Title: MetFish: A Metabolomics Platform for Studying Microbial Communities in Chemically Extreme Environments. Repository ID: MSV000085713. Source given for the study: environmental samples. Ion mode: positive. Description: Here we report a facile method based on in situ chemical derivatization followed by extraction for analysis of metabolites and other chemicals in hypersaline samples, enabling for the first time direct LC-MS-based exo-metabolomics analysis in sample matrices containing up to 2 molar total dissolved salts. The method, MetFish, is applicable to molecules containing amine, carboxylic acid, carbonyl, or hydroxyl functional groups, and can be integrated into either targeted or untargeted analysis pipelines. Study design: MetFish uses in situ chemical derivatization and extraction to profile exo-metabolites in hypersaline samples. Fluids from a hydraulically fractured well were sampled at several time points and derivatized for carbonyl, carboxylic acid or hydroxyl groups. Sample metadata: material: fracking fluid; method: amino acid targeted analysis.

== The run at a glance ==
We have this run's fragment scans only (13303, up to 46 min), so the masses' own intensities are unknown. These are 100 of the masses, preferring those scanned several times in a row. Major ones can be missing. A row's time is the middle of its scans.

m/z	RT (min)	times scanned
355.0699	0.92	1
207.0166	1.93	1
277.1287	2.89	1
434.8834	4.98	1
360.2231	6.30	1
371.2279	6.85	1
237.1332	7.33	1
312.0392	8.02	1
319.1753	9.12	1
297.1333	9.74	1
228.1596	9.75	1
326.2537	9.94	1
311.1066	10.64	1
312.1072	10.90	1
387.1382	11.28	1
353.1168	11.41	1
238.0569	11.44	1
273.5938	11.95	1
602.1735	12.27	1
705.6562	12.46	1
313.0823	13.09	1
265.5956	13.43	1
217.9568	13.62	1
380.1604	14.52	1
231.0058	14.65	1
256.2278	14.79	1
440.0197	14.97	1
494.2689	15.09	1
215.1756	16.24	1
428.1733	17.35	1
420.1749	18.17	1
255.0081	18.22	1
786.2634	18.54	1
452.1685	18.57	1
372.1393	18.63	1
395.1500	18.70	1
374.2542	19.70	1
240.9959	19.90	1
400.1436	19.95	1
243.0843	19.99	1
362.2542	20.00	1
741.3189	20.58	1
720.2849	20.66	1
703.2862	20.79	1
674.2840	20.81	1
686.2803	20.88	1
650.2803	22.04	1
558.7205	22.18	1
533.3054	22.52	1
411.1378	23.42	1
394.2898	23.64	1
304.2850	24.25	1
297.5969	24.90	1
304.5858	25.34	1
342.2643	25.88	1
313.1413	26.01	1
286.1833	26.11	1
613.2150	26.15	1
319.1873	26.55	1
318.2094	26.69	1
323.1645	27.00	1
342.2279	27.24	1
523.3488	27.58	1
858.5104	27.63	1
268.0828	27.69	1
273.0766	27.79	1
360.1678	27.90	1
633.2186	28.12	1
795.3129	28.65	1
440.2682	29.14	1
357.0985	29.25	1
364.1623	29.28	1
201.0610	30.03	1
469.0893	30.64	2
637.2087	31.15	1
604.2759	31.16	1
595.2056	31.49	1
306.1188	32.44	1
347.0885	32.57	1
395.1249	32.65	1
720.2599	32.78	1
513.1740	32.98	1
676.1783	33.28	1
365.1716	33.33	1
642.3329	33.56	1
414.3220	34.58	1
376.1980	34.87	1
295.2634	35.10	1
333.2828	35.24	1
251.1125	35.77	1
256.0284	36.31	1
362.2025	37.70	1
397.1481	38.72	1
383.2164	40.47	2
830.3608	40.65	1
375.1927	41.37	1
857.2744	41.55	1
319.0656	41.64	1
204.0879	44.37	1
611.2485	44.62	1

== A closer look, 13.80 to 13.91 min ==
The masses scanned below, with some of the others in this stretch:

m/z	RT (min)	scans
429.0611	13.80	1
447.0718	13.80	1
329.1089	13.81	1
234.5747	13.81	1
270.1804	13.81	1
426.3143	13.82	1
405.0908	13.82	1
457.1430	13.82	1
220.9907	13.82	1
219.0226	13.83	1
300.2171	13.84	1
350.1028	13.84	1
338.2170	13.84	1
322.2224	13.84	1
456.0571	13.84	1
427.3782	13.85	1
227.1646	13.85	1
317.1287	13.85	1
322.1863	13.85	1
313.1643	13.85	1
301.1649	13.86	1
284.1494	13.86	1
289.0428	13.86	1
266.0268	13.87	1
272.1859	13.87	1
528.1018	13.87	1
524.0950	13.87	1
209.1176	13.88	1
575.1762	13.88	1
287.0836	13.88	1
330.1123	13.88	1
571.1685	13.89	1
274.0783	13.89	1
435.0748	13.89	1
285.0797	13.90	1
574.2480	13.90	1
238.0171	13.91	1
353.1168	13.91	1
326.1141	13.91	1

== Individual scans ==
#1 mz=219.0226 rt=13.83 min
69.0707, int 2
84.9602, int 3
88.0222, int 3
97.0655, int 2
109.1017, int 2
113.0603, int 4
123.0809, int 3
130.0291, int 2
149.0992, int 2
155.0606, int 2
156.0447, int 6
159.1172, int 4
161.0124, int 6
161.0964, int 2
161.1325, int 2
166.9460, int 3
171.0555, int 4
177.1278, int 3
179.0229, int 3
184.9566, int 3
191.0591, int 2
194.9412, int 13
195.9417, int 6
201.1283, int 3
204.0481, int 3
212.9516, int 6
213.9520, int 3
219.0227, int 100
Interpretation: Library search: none. No confident formula.

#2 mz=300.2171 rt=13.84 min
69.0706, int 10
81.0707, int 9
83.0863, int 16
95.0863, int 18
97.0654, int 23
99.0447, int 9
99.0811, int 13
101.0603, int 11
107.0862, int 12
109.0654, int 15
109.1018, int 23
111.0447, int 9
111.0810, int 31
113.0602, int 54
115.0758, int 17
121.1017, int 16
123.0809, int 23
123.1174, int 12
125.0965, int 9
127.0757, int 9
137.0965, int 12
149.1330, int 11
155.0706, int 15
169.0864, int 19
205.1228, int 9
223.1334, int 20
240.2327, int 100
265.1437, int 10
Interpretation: Best ion formula, uncertain: C16H30NO4+. Confidence 0.78.
Peak formulas, by exact mass:
- 69.0706 C5H9+
- 81.0707 C6H9+
- 83.0863 C6H11+
- 95.0863 C7H11+
- 97.0654 C6H9O+
- 99.0447 C5H7O2+
- 99.0811 C6H11O+
- 101.0603 C5H9O2+
- 107.0862 C8H11+
- 109.0654 C7H9O+
- 109.1018 C8H13+
- 111.0447 C6H7O2+
- 111.0810 C7H11O+
- 113.0602 C6H9O2+
- 115.0758 C6H11O2+
- 121.1017 C9H13+
- 123.0809 C8H11O+
- 123.1174 C9H15+
- 125.0965 C8H13O+
- 127.0757 C7H11O2+
- 137.0965 C9H13O+
- 149.1330 C11H17+
- 155.0706 C8H11O3+
- 169.0864 C9H13O3+
- 205.1228 C13H17O2+
- 223.1334 C13H19O3+

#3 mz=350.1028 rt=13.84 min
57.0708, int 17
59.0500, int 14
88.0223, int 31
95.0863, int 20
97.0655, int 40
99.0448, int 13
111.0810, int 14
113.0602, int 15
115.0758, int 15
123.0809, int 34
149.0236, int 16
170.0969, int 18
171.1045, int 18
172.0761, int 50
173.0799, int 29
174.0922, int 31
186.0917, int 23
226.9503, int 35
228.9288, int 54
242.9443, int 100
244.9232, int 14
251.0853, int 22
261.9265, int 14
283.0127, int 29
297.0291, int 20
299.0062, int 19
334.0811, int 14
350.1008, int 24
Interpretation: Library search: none. No confident formula. Small ions: 123.0809 C8H11O+, 115.0758 C6H11O2+, 113.0602 C6H9O2+, 111.0810 C7H11O+, 99.0448 C5H7O2+, 97.0655 C6H9O+, 95.0863 C7H11+, 59.0500 C3H7O+, 57.0708 C4H9+.

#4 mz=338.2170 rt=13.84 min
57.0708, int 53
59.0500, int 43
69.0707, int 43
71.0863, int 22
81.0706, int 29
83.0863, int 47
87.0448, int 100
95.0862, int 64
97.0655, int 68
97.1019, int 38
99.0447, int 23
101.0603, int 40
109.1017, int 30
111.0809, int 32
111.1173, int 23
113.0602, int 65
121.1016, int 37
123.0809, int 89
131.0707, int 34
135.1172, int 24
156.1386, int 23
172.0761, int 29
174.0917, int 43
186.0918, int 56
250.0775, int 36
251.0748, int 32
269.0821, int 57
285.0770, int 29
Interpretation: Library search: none. Formula candidates: C15H32NO7+ 0.48. Small ions: 135.1172 C10H15+, 123.0809 C8H11O+, 121.1016 C9H13+, 113.0602 C6H9O2+, 111.1173 C8H15+, 111.0809 C7H11O+, 109.1017 C8H13+, 101.0603 C5H9O2+, 99.0447 C5H7O2+, 97.1019 C7H13+, 97.0655 C6H9O+, 95.0862 C7H11+, 87.0448 C4H7O2+, 83.0863 C6H11+, 81.0706 C6H9+, 71.0863 C5H11+, 69.0707 C5H9+, 59.0500 C3H7O+, 57.0708 C4H9+.

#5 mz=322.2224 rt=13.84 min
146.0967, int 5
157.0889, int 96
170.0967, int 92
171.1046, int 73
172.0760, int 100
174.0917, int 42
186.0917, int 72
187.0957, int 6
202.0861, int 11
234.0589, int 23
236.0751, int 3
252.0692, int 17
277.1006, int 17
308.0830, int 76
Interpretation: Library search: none. Formula candidates: C15H32NO6+ 0.49.

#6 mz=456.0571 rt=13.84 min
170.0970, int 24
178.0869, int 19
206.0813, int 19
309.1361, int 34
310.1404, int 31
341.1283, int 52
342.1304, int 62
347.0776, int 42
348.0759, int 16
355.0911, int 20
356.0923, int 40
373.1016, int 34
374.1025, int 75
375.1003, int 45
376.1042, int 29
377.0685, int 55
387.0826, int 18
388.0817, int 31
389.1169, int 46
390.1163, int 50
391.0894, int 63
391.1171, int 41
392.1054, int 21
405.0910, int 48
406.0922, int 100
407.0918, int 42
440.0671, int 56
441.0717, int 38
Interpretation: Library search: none. No confident formula.

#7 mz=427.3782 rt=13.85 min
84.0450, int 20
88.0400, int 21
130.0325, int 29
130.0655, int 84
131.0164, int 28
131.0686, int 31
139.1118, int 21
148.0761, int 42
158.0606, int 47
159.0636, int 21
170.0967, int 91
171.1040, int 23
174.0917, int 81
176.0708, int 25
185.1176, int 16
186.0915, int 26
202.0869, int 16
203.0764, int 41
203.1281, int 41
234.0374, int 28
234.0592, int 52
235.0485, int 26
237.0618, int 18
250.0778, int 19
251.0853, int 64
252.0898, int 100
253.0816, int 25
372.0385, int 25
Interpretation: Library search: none. No confident formula. Small ions: 130.0655 C9H8N+, 88.0400 C3H6NO2+, 84.0450 C4H6NO+. Commonly read as 130.0655 (indole methylene), 84.0450 (glutamate or glutamine fragment), though other structures fit.

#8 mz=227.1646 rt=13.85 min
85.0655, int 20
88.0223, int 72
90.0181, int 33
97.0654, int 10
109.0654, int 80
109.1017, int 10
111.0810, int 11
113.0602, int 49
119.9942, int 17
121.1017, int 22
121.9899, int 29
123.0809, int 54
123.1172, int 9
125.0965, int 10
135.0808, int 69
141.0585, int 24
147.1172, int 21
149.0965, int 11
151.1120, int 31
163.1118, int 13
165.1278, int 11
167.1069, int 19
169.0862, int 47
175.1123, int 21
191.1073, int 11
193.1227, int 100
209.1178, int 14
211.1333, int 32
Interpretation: The ion is C13H23O3+. Confidence 0.95.
Peak formulas, by exact mass:
- 85.0655 C5H9O+
- 97.0654 C6H9O+
- 109.0654 C7H9O+
- 109.1017 C8H13+
- 111.0810 C7H11O+
- 113.0602 C6H9O2+
- 121.1017 C9H13+
- 123.0809 C8H11O+
- 123.1172 C9H15+
- 125.0965 C8H13O+
- 147.1172 C11H15+
- 149.0965 C10H13O+
- 151.1120 C10H15O+
- 163.1118 C11H15O+
- 165.1278 C11H17O+
- 167.1069 C10H15O2+
- 169.0862 C9H13O3+
- 175.1123 C12H15O+
- 193.1227 C12H17O2+
- 211.1333 C12H19O3+

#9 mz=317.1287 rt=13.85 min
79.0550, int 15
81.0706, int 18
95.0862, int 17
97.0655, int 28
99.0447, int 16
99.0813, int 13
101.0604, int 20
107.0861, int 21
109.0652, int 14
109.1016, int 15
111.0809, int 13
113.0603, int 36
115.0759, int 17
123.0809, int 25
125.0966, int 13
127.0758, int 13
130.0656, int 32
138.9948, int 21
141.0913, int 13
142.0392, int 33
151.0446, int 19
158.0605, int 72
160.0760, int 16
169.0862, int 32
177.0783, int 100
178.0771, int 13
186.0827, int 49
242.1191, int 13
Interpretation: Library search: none. Formula candidates: C12H21N4O4S+ 0.14. Small ions: 130.0656 C9H8N+, 127.0758 C7H11O2+, 125.0966 C8H13O+, 123.0809 C8H11O+, 115.0759 C6H11O2+, 113.0603 C6H9O2+, 111.0809 C7H11O+, 109.1016 C8H13+, 109.0652 C7H9O+, 107.0861 C8H11+, 101.0604 C5H9O2+, 99.0813 C6H11O+, 99.0447 C5H7O2+, 97.0655 C6H9O+, 95.0862 C7H11+, 81.0706 C6H9+, 79.0550 C6H7+. Commonly read as 130.0656 (indole methylene), though other structures fit.

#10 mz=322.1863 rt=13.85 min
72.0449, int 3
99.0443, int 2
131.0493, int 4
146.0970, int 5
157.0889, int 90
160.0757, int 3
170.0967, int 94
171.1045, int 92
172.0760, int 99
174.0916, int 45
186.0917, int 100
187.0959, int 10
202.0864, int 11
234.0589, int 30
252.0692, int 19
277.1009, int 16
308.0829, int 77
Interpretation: Best ion formula, uncertain: C14H28NO7+. Confidence 0.66.
Peak formulas, by exact mass:
- 131.0493 C9H7O+
- 157.0889 C11H11N+•
- 172.0760 C11H10NO+

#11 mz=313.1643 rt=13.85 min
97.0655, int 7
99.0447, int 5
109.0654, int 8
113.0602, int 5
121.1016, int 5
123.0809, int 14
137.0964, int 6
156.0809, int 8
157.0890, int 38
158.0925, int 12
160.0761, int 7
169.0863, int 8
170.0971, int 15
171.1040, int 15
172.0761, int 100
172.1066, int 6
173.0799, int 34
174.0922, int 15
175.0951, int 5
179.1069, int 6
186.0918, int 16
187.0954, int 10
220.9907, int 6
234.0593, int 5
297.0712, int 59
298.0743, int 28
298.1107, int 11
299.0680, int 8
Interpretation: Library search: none. No confident formula. Small ions: 156.0809 C11H10N+, 123.0809 C8H11O+, 109.0654 C7H9O+, 99.0447 C5H7O2+, 97.0655 C6H9O+.

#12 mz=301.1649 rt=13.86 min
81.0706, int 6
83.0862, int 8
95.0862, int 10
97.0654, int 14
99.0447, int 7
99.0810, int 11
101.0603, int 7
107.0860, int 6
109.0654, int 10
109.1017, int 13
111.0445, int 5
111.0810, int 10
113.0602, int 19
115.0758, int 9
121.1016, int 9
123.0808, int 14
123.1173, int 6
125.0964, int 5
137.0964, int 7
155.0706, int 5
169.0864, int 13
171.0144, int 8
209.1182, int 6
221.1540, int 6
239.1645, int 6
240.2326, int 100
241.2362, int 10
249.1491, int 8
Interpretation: Best ion formula, uncertain: C15H25O6+. The call may need more than this one scan.

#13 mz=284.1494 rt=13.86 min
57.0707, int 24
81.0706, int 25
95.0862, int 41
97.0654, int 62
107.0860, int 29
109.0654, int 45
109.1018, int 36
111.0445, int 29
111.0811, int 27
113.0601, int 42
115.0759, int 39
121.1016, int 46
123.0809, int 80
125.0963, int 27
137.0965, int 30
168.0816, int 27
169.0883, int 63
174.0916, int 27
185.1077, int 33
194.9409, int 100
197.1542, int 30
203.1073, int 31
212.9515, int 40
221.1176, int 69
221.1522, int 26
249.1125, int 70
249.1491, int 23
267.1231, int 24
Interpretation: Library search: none. No confident formula. Precursor loses NH3 to 267.1231, H2O + NH3 to 249.1125, C8H13NO5 to 81.0706. Small ions: 123.0809 C8H11O+, 121.1016 C9H13+, 115.0759 C6H11O2+, 113.0601 C6H9O2+, 111.0811 C7H11O+, 111.0445 C6H7O2+, 109.1018 C8H13+, 109.0654 C7H9O+, 107.0860 C8H11+, 97.0654 C6H9O+, 95.0862 C7H11+, 81.0706 C6H9+, 57.0707 C4H9+.

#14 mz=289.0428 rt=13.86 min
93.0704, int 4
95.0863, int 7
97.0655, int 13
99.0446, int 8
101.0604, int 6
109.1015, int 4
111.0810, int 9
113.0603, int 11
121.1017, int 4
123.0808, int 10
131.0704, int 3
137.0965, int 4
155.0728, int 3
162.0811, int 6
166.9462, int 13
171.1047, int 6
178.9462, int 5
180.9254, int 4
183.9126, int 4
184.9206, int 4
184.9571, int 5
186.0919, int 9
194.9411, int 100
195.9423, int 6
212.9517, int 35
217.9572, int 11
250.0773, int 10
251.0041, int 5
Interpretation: Reads as inorganic or metal-containing ion. Confidence 0.80.

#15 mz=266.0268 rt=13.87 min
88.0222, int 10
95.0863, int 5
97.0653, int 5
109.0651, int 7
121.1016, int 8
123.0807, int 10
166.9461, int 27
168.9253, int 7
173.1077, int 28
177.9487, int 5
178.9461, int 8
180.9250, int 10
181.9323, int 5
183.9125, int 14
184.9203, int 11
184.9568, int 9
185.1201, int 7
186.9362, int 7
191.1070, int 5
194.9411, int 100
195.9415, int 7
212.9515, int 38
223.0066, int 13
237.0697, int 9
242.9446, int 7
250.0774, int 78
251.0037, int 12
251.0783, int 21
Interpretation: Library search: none. No confident formula.

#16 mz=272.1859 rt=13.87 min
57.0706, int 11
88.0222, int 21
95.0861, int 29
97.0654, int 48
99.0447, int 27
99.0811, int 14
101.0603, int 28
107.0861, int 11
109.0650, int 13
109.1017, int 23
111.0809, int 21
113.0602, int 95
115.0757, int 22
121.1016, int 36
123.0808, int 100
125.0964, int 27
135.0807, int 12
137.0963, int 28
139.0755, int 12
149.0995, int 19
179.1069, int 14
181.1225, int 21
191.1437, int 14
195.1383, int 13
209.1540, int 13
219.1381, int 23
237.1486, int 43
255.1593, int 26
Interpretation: The ion is C14H26NO4+. Confidence 1.00.
Peak formulas, by exact mass:
- 57.0706 C4H9+
- 95.0861 C7H11+
- 97.0654 C6H9O+
- 99.0447 C5H7O2+
- 99.0811 C6H11O+
- 101.0603 C5H9O2+
- 107.0861 C8H11+
- 109.0650 C7H9O+
- 109.1017 C8H13+
- 111.0809 C7H11O+
- 113.0602 C6H9O2+
- 115.0757 C6H11O2+
- 121.1016 C9H13+
- 123.0808 C8H11O+
- 125.0964 C8H13O+
- 135.0807 C9H11O+
- 137.0963 C9H13O+
- 139.0755 C8H11O2+
- 179.1069 C11H15O2+
- 181.1225 C11H17O2+
- 191.1437 C13H19O+
- 195.1383 C12H19O2+
- 209.1540 C13H21O2+
- 255.1593 C14H23O4+

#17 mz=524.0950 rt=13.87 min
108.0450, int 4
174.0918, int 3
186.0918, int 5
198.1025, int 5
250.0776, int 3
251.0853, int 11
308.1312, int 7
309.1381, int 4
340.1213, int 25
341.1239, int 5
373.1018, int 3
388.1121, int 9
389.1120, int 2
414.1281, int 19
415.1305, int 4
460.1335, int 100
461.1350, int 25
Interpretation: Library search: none. No confident formula.

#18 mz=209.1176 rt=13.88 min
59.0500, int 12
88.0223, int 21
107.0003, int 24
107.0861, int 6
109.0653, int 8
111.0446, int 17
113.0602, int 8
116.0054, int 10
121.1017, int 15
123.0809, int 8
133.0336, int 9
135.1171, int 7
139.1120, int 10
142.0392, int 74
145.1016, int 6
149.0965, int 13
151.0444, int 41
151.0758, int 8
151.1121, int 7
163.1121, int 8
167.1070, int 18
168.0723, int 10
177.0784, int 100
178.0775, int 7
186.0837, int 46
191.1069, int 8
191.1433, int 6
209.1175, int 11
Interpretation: Best ion formula, uncertain: C12H17O3+. Some main peaks are unassigned, so the spectrum may be mixed.

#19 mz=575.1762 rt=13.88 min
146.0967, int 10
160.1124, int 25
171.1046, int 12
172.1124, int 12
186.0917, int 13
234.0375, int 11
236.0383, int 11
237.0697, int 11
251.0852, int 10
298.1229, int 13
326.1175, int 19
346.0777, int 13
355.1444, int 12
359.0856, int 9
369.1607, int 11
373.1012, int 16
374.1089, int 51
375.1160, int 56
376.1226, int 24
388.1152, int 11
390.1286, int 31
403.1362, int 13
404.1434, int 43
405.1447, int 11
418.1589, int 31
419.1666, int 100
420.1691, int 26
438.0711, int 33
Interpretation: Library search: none. No confident formula. Small ions: 172.1124 C12H14N+, 160.1124 C11H14N+, 146.0967 C10H12N+.

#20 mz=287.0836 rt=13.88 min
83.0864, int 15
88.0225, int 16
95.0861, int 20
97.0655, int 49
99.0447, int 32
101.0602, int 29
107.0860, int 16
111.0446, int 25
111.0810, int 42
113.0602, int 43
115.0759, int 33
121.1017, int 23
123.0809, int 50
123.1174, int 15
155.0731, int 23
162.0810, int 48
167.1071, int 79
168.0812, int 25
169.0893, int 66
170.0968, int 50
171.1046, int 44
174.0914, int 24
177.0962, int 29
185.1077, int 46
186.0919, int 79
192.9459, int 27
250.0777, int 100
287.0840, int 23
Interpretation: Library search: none. No confident formula. Small ions: 123.0809 C8H11O+, 121.1017 C9H13+, 107.0860 C8H11+, 101.0602 C5H9O2+, 97.0655 C6H9O+, 95.0861 C7H11+, 83.0864 C6H11+.

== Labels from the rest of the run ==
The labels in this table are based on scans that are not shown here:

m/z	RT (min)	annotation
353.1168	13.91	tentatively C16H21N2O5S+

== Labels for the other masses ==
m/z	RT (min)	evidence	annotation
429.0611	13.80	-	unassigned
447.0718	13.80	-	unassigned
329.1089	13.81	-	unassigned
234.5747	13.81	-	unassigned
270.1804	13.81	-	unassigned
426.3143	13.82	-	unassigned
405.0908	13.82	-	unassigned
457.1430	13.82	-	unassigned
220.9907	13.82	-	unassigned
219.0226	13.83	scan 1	unassigned
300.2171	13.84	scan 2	tentatively C16H30NO4+
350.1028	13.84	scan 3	unassigned
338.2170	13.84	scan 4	unassigned
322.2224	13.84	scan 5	unassigned
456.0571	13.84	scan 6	unassigned
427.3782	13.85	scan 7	unassigned
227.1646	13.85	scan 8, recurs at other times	C13H23O3+ (perhaps background, or a peak's tail)
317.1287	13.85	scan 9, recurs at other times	unassigned (perhaps background, or a peak's tail)
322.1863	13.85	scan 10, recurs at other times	tentatively C14H28NO7+ (perhaps background, or a peak's tail)
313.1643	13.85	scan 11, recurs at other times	unassigned (perhaps background, or a peak's tail)
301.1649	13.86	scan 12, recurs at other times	tentatively C15H25O6+ (perhaps background, or a peak's tail)
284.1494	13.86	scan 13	unassigned
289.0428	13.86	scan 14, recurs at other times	probably an inorganic or metal-containing ion (perhaps background, or a peak's tail)
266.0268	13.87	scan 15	unassigned
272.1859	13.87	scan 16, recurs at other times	C14H26NO4+ (perhaps background, or a peak's tail)
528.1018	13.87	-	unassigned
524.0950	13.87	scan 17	unassigned
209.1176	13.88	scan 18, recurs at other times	tentatively C12H17O3+ (the spectrum may be mixed) (perhaps background, or a peak's tail)
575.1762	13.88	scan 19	unassigned
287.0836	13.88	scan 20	unassigned
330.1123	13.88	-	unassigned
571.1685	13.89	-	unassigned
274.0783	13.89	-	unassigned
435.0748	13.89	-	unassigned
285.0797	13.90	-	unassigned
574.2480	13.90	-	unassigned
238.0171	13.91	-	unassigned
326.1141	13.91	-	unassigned